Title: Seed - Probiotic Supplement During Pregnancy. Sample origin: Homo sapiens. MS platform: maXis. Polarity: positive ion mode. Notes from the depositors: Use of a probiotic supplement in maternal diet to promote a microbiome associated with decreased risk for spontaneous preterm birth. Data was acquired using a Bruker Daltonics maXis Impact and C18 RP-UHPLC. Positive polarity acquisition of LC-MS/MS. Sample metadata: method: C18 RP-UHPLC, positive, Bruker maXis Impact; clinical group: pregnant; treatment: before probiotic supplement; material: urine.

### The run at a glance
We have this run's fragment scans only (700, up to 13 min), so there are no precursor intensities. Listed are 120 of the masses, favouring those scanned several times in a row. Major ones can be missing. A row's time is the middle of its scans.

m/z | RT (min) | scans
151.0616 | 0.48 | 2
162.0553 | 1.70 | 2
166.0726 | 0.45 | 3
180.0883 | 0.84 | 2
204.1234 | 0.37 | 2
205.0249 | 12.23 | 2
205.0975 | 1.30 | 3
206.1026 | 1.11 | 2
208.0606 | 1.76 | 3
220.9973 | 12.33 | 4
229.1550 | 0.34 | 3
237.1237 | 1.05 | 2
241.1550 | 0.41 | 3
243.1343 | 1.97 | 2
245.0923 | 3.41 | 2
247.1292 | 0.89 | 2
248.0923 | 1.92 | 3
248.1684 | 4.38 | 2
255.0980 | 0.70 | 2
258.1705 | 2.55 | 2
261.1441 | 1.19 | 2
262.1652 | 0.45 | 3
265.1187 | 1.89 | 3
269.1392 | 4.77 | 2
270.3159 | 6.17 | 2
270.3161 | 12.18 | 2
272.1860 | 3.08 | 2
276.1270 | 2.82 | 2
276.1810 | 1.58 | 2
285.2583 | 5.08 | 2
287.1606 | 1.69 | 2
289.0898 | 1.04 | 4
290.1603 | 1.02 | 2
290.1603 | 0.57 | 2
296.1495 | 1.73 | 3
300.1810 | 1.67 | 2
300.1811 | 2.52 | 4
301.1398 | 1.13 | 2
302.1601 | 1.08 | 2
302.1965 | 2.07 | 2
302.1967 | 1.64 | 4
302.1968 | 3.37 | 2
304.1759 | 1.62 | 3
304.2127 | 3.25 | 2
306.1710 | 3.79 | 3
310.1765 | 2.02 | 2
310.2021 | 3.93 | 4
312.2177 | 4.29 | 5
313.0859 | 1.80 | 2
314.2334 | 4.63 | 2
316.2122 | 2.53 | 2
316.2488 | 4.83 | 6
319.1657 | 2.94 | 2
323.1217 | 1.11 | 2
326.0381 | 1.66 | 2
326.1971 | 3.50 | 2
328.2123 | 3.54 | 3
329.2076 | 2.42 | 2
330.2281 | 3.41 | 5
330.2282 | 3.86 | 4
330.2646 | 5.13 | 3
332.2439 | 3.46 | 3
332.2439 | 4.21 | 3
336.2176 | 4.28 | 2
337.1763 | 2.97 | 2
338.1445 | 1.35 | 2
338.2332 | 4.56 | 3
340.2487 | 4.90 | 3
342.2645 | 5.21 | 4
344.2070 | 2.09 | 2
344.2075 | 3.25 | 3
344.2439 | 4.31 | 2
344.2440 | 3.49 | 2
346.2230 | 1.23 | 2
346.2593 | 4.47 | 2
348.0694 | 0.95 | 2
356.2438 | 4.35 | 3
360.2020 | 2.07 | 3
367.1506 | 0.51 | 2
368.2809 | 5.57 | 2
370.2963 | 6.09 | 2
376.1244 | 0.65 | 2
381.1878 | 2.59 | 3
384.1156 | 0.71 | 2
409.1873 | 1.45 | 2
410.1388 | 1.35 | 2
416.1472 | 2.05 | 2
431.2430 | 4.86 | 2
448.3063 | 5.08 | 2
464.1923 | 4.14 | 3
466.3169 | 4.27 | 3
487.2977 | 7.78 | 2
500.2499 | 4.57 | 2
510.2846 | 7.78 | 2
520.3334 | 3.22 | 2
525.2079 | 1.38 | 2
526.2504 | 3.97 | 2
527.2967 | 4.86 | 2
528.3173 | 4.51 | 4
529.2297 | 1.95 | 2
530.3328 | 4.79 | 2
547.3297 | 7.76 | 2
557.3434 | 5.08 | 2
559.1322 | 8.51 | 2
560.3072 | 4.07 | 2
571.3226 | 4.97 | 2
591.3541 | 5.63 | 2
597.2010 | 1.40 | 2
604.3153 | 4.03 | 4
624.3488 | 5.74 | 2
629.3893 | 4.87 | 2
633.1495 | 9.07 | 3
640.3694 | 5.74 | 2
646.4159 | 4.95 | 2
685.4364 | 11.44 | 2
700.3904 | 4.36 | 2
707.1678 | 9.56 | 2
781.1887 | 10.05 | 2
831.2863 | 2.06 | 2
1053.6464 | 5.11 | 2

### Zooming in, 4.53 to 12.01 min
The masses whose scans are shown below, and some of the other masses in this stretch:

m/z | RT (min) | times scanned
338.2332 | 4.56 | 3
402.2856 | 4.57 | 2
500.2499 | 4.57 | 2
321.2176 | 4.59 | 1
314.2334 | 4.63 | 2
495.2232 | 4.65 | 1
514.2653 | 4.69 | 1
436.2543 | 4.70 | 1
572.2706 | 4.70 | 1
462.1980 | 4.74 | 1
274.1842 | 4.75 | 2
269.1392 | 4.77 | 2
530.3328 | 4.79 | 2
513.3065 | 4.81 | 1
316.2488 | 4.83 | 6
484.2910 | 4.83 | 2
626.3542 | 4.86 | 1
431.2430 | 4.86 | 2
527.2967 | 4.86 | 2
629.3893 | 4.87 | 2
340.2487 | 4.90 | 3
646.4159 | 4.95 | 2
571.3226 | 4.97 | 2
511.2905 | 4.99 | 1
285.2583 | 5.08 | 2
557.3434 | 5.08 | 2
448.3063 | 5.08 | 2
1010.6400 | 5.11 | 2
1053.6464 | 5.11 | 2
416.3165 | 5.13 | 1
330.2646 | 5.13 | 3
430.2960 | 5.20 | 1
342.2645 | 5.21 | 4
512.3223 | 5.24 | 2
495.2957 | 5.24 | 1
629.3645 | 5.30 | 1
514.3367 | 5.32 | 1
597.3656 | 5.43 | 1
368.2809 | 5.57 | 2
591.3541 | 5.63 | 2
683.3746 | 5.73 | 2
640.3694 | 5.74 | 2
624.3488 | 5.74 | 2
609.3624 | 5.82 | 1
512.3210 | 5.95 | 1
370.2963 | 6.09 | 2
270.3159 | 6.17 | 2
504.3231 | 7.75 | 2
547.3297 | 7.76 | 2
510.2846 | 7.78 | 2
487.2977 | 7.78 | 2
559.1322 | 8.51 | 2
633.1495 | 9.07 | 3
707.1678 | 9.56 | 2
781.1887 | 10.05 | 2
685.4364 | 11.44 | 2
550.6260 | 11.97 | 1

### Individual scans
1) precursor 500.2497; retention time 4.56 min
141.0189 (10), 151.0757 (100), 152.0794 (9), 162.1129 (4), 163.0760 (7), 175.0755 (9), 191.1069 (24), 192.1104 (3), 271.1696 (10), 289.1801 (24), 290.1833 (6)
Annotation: C24H38NO10+; most likely C24H34O10 as [M+NH4]+. No structure assigned.
Fragment ions:
- 141.0189 = C6H5O4+
- 151.0757 = C9H11O2+
- 162.1129 = C7H16NO3+
- 163.0760 = C10H11O2+
- 175.0755 = C11H11O2+
- 191.1069 = C12H15O2+
- 271.1696 = C18H23O2+
- 289.1801 = C18H25O3+

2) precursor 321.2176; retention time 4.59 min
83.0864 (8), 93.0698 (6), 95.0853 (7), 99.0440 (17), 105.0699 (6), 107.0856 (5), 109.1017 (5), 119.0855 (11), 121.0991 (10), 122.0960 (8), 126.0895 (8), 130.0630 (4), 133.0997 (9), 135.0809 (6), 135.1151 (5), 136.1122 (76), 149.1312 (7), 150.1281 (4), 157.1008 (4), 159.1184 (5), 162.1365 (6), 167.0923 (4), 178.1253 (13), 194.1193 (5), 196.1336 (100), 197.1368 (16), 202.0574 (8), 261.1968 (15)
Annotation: Tentative composition C18H29N2O3+.
Fragment ions:
- 83.0864 = C6H11+
- 93.0698 = C7H9+
- 95.0853 = C7H11+
- 99.0440 = C5H7O2+
- 105.0699 = C8H9+
- 107.0856 = C8H11+
- 109.1017 = C8H13+
- 119.0855 = C9H11+
- 122.0960 = C8H12N+
- 135.0809 = C9H11O+
- 136.1122 = C9H14N+
- 150.1281 = C10H16N+
- 157.1008 = C12H13+
- 196.1336 = C11H18NO2+
- 261.1968 = C16H25N2O+ (loss of C2H4O2)

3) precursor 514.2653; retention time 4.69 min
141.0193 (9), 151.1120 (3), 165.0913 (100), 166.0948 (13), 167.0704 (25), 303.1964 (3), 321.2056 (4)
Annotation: C25H40NO10+; most likely C25H36O10 as [M+NH4]+. No structure assigned.
Candidates for C25H36O10 [M+NH4]+, with the chance of each:
- alpha-CMBHC glucuronide, Cc1c(C)c2c(c(C)c1OC1OC(C(=O)O)C(O)C(O)C1O)CCC(C)(CCCC(C)C(=O)O)O2 19%
- not listed 81%
Fragment ions:
- 141.0193 = C6H5O4+
- 165.0913 = C10H13O2+
- 167.0704 = C9H11O3+
- 321.2056 = C19H29O4+

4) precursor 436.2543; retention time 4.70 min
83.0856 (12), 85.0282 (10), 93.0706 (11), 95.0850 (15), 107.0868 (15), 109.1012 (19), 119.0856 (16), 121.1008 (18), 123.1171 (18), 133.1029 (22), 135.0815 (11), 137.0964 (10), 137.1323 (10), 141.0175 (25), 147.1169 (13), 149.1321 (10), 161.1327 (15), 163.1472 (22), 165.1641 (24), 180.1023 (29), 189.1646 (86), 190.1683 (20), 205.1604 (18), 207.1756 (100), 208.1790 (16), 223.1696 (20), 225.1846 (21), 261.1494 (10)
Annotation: Ion formula C20H38NO9+; adduct and structure open.
Fragment ions:
- 83.0856 = C6H11+
- 85.0282 = C4H5O2+
- 93.0706 = C7H9+
- 95.0850 = C7H11+
- 109.1012 = C8H13+
- 119.0856 = C9H11+
- 121.1008 = C9H13+
- 123.1171 = C9H15+
- 135.0815 = C9H11O+
- 137.0964 = C9H13O+
- 137.1323 = C10H17+
- 141.0175 = C6H5O4+
- 147.1169 = C11H15+
- 149.1321 = C11H17+
- 161.1327 = C12H17+
- 165.1641 = C12H21+
- 180.1023 = C10H14NO2+
- 189.1646 = C14H21+
- 207.1756 = C14H23O+
- 223.1696 = C14H23O2+
- 225.1846 = C14H25O2+

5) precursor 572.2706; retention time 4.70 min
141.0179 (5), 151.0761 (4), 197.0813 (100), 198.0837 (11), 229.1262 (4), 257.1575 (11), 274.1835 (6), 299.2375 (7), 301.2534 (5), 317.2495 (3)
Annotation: C27H42NO12+; most likely C27H38O12 as [M+NH4]+. No structure assigned.
Fragment ions:
- 141.0179 = C6H5O4+
- 197.0813 = C10H13O4+
- 299.2375 = C21H31O+
- 301.2534 = C21H33O+

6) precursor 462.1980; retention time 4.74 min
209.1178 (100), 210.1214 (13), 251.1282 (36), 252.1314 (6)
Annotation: C20H32NO11+; most likely C20H28O11 as [M+NH4]+. No structure assigned.
Fragment ions:
- 209.1178 = C12H17O3+
- 251.1282 = C14H19O4+

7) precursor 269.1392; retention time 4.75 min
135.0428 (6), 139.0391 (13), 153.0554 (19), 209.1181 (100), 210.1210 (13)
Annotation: C14H21O5+; most likely C14H20O5 as [M+H]+. No structure assigned.
Candidates for C14H20O5 [M+H]+, with the chance of each:
- CCCCCc1oc(CCC(=O)O)c(C(=O)O)c1C 48%
- not listed 52%
Fragment ions:
- 139.0391 = C7H7O3+
- 153.0554 = C8H9O3+
- 209.1181 = C12H17O3+ (loss of C2H4O2)

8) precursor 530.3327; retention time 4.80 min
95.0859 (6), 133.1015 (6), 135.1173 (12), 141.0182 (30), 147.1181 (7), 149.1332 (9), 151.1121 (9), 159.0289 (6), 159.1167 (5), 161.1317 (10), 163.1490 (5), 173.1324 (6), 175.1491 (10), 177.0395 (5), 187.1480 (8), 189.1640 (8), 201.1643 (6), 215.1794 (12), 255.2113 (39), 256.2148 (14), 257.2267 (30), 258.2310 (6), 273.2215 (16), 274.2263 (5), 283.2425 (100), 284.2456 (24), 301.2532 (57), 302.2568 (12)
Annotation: C27H48NO9+; most likely C27H44O9 as [M+NH4]+. No structure assigned. Likely class: Steroids and steroid derivatives.
Candidates for C27H44O9 [M+NH4]+, with the chance of each:
- Pregnanetriol 3a-O-b-glucuronide, CC(O)C1(O)CCC2C3CCC4CC(OC5OC(C(=O)O)C(O)C(O)C5O)CCC4(C)C3CCC21C 14%
- CC12CCC(O)CC1CCC1C2CCC2(C)C(C(CO)OC3OC(C(=O)O)C(O)C(O)C3O)CCC12 4%
- not listed 82%
Fragment ions:
- 95.0859 = C7H11+
- 133.1015 = C10H13+
- 135.1173 = C10H15+
- 141.0182 = C6H5O4+
- 149.1332 = C11H17+
- 151.1121 = C10H15O+
- 159.0289 = C6H7O5+
- 159.1167 = C12H15+
- 163.1490 = C12H19+
- 173.1324 = C13H17+
- 175.1491 = C13H19+
- 177.0395 = C6H9O6+
- 187.1480 = C14H19+
- 189.1640 = C14H21+
- 201.1643 = C15H21+
- 215.1794 = C16H23+
- 255.2113 = C19H27+
- 257.2267 = C19H29+
- 273.2215 = C19H29O+
- 283.2425 = C21H31+
- 301.2532 = C21H33O+

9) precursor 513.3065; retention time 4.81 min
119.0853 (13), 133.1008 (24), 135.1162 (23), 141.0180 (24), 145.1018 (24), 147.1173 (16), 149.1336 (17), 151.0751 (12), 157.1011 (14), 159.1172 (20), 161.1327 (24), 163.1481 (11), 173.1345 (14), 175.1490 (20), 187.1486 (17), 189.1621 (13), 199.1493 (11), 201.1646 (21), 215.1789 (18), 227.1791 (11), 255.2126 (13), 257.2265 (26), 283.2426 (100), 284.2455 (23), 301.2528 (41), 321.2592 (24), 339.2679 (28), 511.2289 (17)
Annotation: Elutes with scan 8, and the two masses fit one molecule, C27H44O9, as [M+NH4]+ there and [M+H]+ here. So this ion is probably C27H45O9+.
Fragment ions:
- 119.0853 = C9H11+
- 133.1008 = C10H13+
- 135.1162 = C10H15+
- 141.0180 = C6H5O4+
- 145.1018 = C11H13+
- 147.1173 = C11H15+
- 149.1336 = C11H17+
- 151.0751 = C9H11O2+
- 157.1011 = C12H13+
- 159.1172 = C12H15+
- 161.1327 = C12H17+
- 163.1481 = C12H19+
- 175.1490 = C13H19+
- 187.1486 = C14H19+
- 199.1493 = C15H19+
- 201.1646 = C15H21+
- 215.1789 = C16H23+
- 227.1791 = C17H23+
- 257.2265 = C19H29+
- 283.2426 = C21H31+
- 301.2528 = C21H33O+
- 321.2592 = C24H33+
- 339.2679 = C24H35O+

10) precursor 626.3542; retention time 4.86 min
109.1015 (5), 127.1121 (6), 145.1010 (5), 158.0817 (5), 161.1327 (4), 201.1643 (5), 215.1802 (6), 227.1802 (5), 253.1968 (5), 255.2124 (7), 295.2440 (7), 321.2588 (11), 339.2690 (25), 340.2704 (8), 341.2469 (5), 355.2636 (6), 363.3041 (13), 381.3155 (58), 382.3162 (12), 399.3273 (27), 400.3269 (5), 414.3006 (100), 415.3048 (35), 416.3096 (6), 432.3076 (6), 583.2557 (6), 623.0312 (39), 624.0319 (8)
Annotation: C32H52NO11+; most likely C32H51NO11 as [M+H]+. No structure assigned. Likely class: Steroids and steroid derivatives.
Candidates for C32H51NO11 [M+H]+, with the chance of each:
- Glycochenodeoxycholic acid 3-glucuronide, CC(CCC(=O)NCC(=O)O)C1CCC2C3C(O)CC4CC(OC5OC(C(=O)O)C(O)C(O)C5O)CCC4(C)C3CCC12C 23%
- CC(CCC(=O)NCC(=O)O)C1CCC2C3CCC4CC(OC5OC(C(=O)O)C(O)C(O)C5O)CCC4(C)C3CC(O)C12C (in silico) 13%
- not listed 64%
Fragment ions:
- 109.1015 = C8H13+
- 127.1121 = C8H15O+
- 145.1010 = C11H13+
- 158.0817 = C7H12NO3+
- 161.1327 = C12H17+
- 201.1643 = C15H21+
- 215.1802 = C16H23+
- 227.1802 = C17H23+
- 321.2588 = C24H33+
- 339.2690 = C24H35O+
- 355.2636 = C24H35O2+
- 363.3041 = C27H39+
- 381.3155 = C27H41O+
- 399.3273 = C27H43O2+
- 414.3006 = C26H40NO3+

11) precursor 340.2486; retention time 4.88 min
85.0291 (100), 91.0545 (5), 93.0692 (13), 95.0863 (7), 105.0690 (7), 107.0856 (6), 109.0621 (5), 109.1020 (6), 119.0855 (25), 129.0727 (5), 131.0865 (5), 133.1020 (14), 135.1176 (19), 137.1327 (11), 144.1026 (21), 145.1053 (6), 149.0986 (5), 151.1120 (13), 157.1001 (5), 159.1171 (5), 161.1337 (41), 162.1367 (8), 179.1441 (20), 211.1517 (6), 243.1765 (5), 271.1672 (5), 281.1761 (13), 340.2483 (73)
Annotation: CAR 12:2, C19H33NO4, [M+H]+; acylcarnitine by its class-specific fragments. The chain is known only by its carbons and double bonds.
Fragment ions:
- 85.0291 = C4H5O2+
- 91.0545 = C7H7+
- 93.0692 = C7H9+
- 95.0863 = C7H11+
- 107.0856 = C8H11+
- 109.1020 = C8H13+
- 119.0855 = C9H11+
- 131.0865 = C10H11+
- 133.1020 = C10H13+
- 135.1176 = C10H15+
- 137.1327 = C10H17+
- 144.1026 = C7H14NO2+
- 151.1120 = C10H15O+
- 159.1171 = C12H15+
- 161.1337 = C12H17+
- 179.1441 = C12H19O+
- 281.1761 = C16H25O4+ (loss of C3H9N)
- 340.2483 = C19H34NO4+ precursor

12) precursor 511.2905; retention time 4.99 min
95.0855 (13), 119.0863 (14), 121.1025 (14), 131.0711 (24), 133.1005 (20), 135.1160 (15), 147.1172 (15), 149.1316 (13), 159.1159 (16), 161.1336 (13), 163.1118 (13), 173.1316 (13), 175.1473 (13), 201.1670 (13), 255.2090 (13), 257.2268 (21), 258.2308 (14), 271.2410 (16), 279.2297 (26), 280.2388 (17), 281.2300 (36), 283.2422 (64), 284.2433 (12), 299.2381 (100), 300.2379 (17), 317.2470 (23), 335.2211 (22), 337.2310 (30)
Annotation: C27H43O9+; most likely C27H42O9 as [M+H]+. No structure assigned. Likely class: Steroids and steroid derivatives.
Candidates for C27H42O9 [M+H]+, with the chance of each:
- 17alpha-hydroxypregnanolone glucuronide, CC(=O)C1(O)CCC2C3CCC4CC(OC5OC(C(=O)O)C(O)C(O)C5O)CCC4(C)C3CCC21C 41%
- CC12CCC(O)CC1CCC1C2CCC2(C)C(C(=O)COC3OC(C(=O)O)C(O)C(O)C3O)CCC12 6%
- not listed 53%
Fragment ions:
- 95.0855 = C7H11+
- 119.0863 = C9H11+
- 131.0711 = C6H11O3+
- 133.1005 = C10H13+
- 147.1172 = C11H15+
- 161.1336 = C12H17+
- 163.1118 = C11H15O+
- 257.2268 = C19H29+
- 283.2422 = C21H31+
- 299.2381 = C21H31O+
- 317.2470 = C21H33O2+

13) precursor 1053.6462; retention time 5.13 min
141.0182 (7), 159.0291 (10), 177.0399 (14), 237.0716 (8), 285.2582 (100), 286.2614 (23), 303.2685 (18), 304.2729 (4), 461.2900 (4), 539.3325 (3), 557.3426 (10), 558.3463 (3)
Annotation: Low-mass fragments fit 159.0291 C6H7O5+, 141.0182 C6H5O4+.

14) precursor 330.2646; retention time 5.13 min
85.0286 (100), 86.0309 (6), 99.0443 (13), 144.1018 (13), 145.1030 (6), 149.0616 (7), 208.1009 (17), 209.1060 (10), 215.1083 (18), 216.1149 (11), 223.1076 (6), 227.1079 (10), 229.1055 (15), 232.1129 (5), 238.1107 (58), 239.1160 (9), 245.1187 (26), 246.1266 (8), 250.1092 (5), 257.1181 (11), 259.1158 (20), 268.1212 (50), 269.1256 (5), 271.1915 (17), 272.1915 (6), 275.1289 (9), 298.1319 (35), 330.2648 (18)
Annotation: Lipid: CAR 11:0 (C18H35NO4, [M+H]+). The spectrum gives chain length, not branching or attachment site.
Fragment ions:
- 85.0286 = C4H5O2+
- 99.0443 = C5H7O2+
- 144.1018 = C7H14NO2+
- 271.1915 = C15H27O4+ (loss of C3H9N)
- 330.2648 = C18H36NO4+ precursor

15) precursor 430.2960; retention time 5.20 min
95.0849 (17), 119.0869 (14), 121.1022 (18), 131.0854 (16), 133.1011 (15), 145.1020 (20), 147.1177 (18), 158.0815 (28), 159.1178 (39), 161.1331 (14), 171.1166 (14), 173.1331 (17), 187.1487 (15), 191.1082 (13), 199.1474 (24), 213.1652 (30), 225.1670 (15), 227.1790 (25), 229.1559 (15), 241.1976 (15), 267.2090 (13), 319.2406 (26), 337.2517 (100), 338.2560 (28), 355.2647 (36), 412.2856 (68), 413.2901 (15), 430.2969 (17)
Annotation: Ion formula C26H40NO4+; adduct and structure open. Likely class: Steroids and steroid derivatives.
Fragment ions:
- 95.0849 = C7H11+
- 121.1022 = C9H13+
- 131.0854 = C10H11+
- 133.1011 = C10H13+
- 145.1020 = C11H13+
- 147.1177 = C11H15+
- 158.0815 = C7H12NO3+
- 159.1178 = C12H15+
- 161.1331 = C12H17+
- 171.1166 = C13H15+
- 173.1331 = C13H17+
- 187.1487 = C14H19+
- 227.1790 = C17H23+
- 355.2647 = C24H35O2+ (loss of C2H5NO2)
- 412.2856 = C26H38NO3+ (loss of H2O)
- 430.2969 = C26H40NO4+ precursor

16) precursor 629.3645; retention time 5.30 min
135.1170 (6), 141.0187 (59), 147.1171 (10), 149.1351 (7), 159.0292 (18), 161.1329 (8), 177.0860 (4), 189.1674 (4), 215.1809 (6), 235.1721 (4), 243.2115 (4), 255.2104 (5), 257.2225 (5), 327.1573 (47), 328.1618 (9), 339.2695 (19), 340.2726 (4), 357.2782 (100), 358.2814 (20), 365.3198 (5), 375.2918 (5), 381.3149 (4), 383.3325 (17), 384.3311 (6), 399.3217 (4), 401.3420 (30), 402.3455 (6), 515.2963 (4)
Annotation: Low-mass fragments fit 161.1329 C12H17+, 159.0292 C6H7O5+, 147.1171 C11H15+, 141.0187 C6H5O4+, 135.1170 C10H15+.

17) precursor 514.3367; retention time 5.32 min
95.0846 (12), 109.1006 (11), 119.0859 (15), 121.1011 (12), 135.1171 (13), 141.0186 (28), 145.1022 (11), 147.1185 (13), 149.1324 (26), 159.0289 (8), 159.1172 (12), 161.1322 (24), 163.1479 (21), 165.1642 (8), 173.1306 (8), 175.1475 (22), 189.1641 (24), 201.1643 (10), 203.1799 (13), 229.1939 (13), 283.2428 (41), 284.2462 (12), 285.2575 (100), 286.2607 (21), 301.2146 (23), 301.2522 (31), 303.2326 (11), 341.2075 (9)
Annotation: [M+NH4]+ of C27H44O8; a weak lead is Pregnanediol glucuronide, CC(O)C1CCC2C3CCC4CC(OC5OC(C(=O)O)C(O)C(O)C5O)CCC4(C)C3CCC12C or something close to it. Likely class: Steroids and steroid derivatives.
Fragment ions:
- 109.1006 = C8H13+
- 119.0859 = C9H11+
- 121.1011 = C9H13+
- 135.1171 = C10H15+
- 141.0186 = C6H5O4+
- 145.1022 = C11H13+
- 149.1324 = C11H17+
- 159.0289 = C6H7O5+
- 159.1172 = C12H15+
- 161.1322 = C12H17+
- 163.1479 = C12H19+
- 165.1642 = C12H21+
- 175.1475 = C13H19+
- 189.1641 = C14H21+
- 201.1643 = C15H21+
- 203.1799 = C15H23+
- 285.2575 = C21H33+
- 301.2522 = C21H33O+
- 303.2326 = C20H31O2+

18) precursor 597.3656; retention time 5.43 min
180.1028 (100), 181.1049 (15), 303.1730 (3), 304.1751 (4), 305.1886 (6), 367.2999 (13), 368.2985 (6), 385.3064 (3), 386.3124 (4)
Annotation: Tentatively Stercobilinogen, CCC1C(=O)NC(Cc2[nH]c(Cc3[nH]c(CC4NC(=O)C(C)C4CC)c(C)c3CCC(=O)O)c(CCC(=O)O)c2C)C1C (C33H48N4O6, [M+H]+). Likely class: Tetrapyrroles and derivatives.
Candidates for C33H48N4O6 [M+H]+, with the chance of each:
- Stercobilinogen, CCC1C(=O)NC(Cc2[nH]c(Cc3[nH]c(CC4NC(=O)C(C)C4CC)c(C)c3CCC(=O)O)c(CCC(=O)O)c2C)C1C 68%
- not listed 32%
Fragment ions:
- 180.1028 = C10H14NO2+
- 367.2999 = C26H39O+

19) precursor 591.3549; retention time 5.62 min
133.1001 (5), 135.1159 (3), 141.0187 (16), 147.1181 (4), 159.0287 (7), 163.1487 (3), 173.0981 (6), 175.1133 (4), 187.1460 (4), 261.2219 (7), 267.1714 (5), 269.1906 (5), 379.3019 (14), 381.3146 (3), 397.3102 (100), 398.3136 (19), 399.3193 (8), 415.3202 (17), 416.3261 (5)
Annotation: Tentative composition C33H51O9+. Likely class: Steroids and steroid derivatives.
Fragment ions:
- 141.0187 = C6H5O4+
- 159.0287 = C6H7O5+
- 261.2219 = C18H29O+
- 269.1906 = C19H25O+
- 397.3102 = C27H41O2+
- 415.3202 = C27H43O3+

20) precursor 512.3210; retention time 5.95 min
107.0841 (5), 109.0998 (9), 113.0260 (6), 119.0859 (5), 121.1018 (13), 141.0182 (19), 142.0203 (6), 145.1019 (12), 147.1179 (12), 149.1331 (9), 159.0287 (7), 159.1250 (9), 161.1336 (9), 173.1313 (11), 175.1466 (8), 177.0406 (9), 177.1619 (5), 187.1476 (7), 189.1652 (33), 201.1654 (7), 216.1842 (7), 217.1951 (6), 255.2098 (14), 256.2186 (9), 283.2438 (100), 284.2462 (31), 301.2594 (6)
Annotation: Low-mass fragments fit 159.0287 C6H7O5+, 149.1331 C11H17+, 141.0182 C6H5O4+, 121.1018 C9H13+, 119.0859 C9H11+.

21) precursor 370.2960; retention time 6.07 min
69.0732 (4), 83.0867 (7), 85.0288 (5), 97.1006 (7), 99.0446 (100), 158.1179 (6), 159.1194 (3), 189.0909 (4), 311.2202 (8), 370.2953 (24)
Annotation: C21H40NO4+; most likely C21H40NO4 as [M]+. No structure assigned. Likely class: Fatty Acyls.
Fragment ions:
- 85.0288 = C4H5O2+
- 97.1006 = C7H13+
- 99.0446 = C5H7O2+
- 158.1179 = C8H16NO2+
- 370.2953 = C21H40NO4+ precursor

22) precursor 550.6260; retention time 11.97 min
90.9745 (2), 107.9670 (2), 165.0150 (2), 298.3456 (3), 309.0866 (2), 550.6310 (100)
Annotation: Likely inorganic or metal-containing ion. This scan alone may not settle the call.

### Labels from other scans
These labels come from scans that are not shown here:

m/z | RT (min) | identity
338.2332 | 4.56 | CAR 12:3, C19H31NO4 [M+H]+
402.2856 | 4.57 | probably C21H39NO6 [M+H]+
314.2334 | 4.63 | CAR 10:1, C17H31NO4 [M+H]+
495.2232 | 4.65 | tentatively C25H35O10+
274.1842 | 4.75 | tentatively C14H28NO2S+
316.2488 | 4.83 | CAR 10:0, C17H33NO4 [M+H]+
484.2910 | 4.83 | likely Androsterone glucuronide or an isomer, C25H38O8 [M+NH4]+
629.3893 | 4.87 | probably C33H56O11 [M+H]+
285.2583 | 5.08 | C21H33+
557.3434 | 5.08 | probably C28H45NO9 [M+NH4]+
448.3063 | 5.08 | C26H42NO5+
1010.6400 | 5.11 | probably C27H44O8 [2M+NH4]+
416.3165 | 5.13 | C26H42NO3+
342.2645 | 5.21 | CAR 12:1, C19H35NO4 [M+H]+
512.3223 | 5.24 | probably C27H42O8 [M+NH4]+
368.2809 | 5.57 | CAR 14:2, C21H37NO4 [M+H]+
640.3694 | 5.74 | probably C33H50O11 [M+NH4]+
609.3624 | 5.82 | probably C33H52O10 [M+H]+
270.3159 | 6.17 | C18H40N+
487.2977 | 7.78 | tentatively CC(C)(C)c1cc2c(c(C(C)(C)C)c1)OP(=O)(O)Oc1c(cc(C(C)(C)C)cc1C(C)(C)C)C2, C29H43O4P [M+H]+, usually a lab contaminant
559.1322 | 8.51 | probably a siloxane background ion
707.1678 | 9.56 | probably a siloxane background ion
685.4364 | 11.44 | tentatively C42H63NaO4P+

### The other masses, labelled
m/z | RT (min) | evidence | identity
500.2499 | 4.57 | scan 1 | probably C24H34O10 [M+NH4]+
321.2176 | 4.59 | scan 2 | tentatively C18H29N2O3+
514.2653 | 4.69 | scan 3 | probably C25H36O10 [M+NH4]+
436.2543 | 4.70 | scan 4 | C20H38NO9+
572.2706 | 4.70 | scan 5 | probably C27H38O12 [M+NH4]+
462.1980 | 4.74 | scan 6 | probably C20H28O11 [M+NH4]+
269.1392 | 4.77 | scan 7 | probably C14H20O5 [M+H]+
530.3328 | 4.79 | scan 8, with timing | probably [M+NH4]+ of the molecule that gives 513.3065 (C27H44O9)
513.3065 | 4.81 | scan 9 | probably C27H44O9 [M+H]+
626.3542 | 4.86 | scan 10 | probably C32H51NO11 [M+H]+
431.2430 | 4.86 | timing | probably [M+H-2H2O]+ of the molecule that gives 484.2910 (likely Androsterone glucuronide or an isomer)
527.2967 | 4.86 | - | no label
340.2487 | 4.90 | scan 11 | CAR 12:2, C19H33NO4 [M+H]+
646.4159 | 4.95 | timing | probably [M+NH4]+ of the molecule that gives 629.3893 (C33H56O11)
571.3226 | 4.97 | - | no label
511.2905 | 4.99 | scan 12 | probably C27H42O9 [M+H]+
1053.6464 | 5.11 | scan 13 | no label
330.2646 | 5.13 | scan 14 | CAR 11:0, C18H35NO4 [M+H]+
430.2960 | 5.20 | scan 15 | C26H40NO4+
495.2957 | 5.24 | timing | probably [M+H]+ of the molecule that gives 512.3223 (C27H42O8)
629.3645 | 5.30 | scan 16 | no label
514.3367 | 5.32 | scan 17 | tentatively Pregnanediol glucuronide or an isomer, C27H44O8 [M+NH4]+
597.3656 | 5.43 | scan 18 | tentatively Stercobilinogen, C33H48N4O6 [M+H]+
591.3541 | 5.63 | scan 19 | tentatively C33H51O9+
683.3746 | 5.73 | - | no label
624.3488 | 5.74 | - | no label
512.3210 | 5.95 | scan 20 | no label
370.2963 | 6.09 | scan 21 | probably C21H40NO4 [M]+
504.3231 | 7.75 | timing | probably [M+NH4]+ of the molecule that gives 487.2977 (C29H43O4P), usually a lab contaminant
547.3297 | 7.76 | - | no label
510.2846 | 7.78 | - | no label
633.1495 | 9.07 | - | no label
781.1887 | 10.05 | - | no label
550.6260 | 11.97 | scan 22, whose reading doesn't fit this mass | no label

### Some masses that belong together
- At 4.81 min, 2 masses probably come from one molecule, C27H44O9: 513.3065 [M+H]+ and 530.3328 [M+NH4]+.
- At 4.83 min, 2 masses probably come from one molecule, likely Androsterone glucuronide or an isomer (C25H38O8): 484.2910 [M+NH4]+ and 431.2430 [M+H-2H2O]+.
- At 4.87 min, 2 masses probably come from one molecule, C33H56O11: 629.3893 [M+H]+ and 646.4159 [M+NH4]+.
- At 5.24 min, 2 masses probably come from one molecule, C27H42O8: 512.3223 [M+NH4]+ and 495.2957 [M+H]+.
- At 7.78 min, 2 masses probably come from one molecule, tentatively CC(C)(C)c1cc2c(c(C(C)(C)C)c1)OP(=O)(O)Oc1c(cc(C(C)(C)C)cc1C(C)(C)C)C2 (C29H43O4P), usually a lab contaminant: 487.2977 [M+H]+ and 504.3231 [M+NH4]+.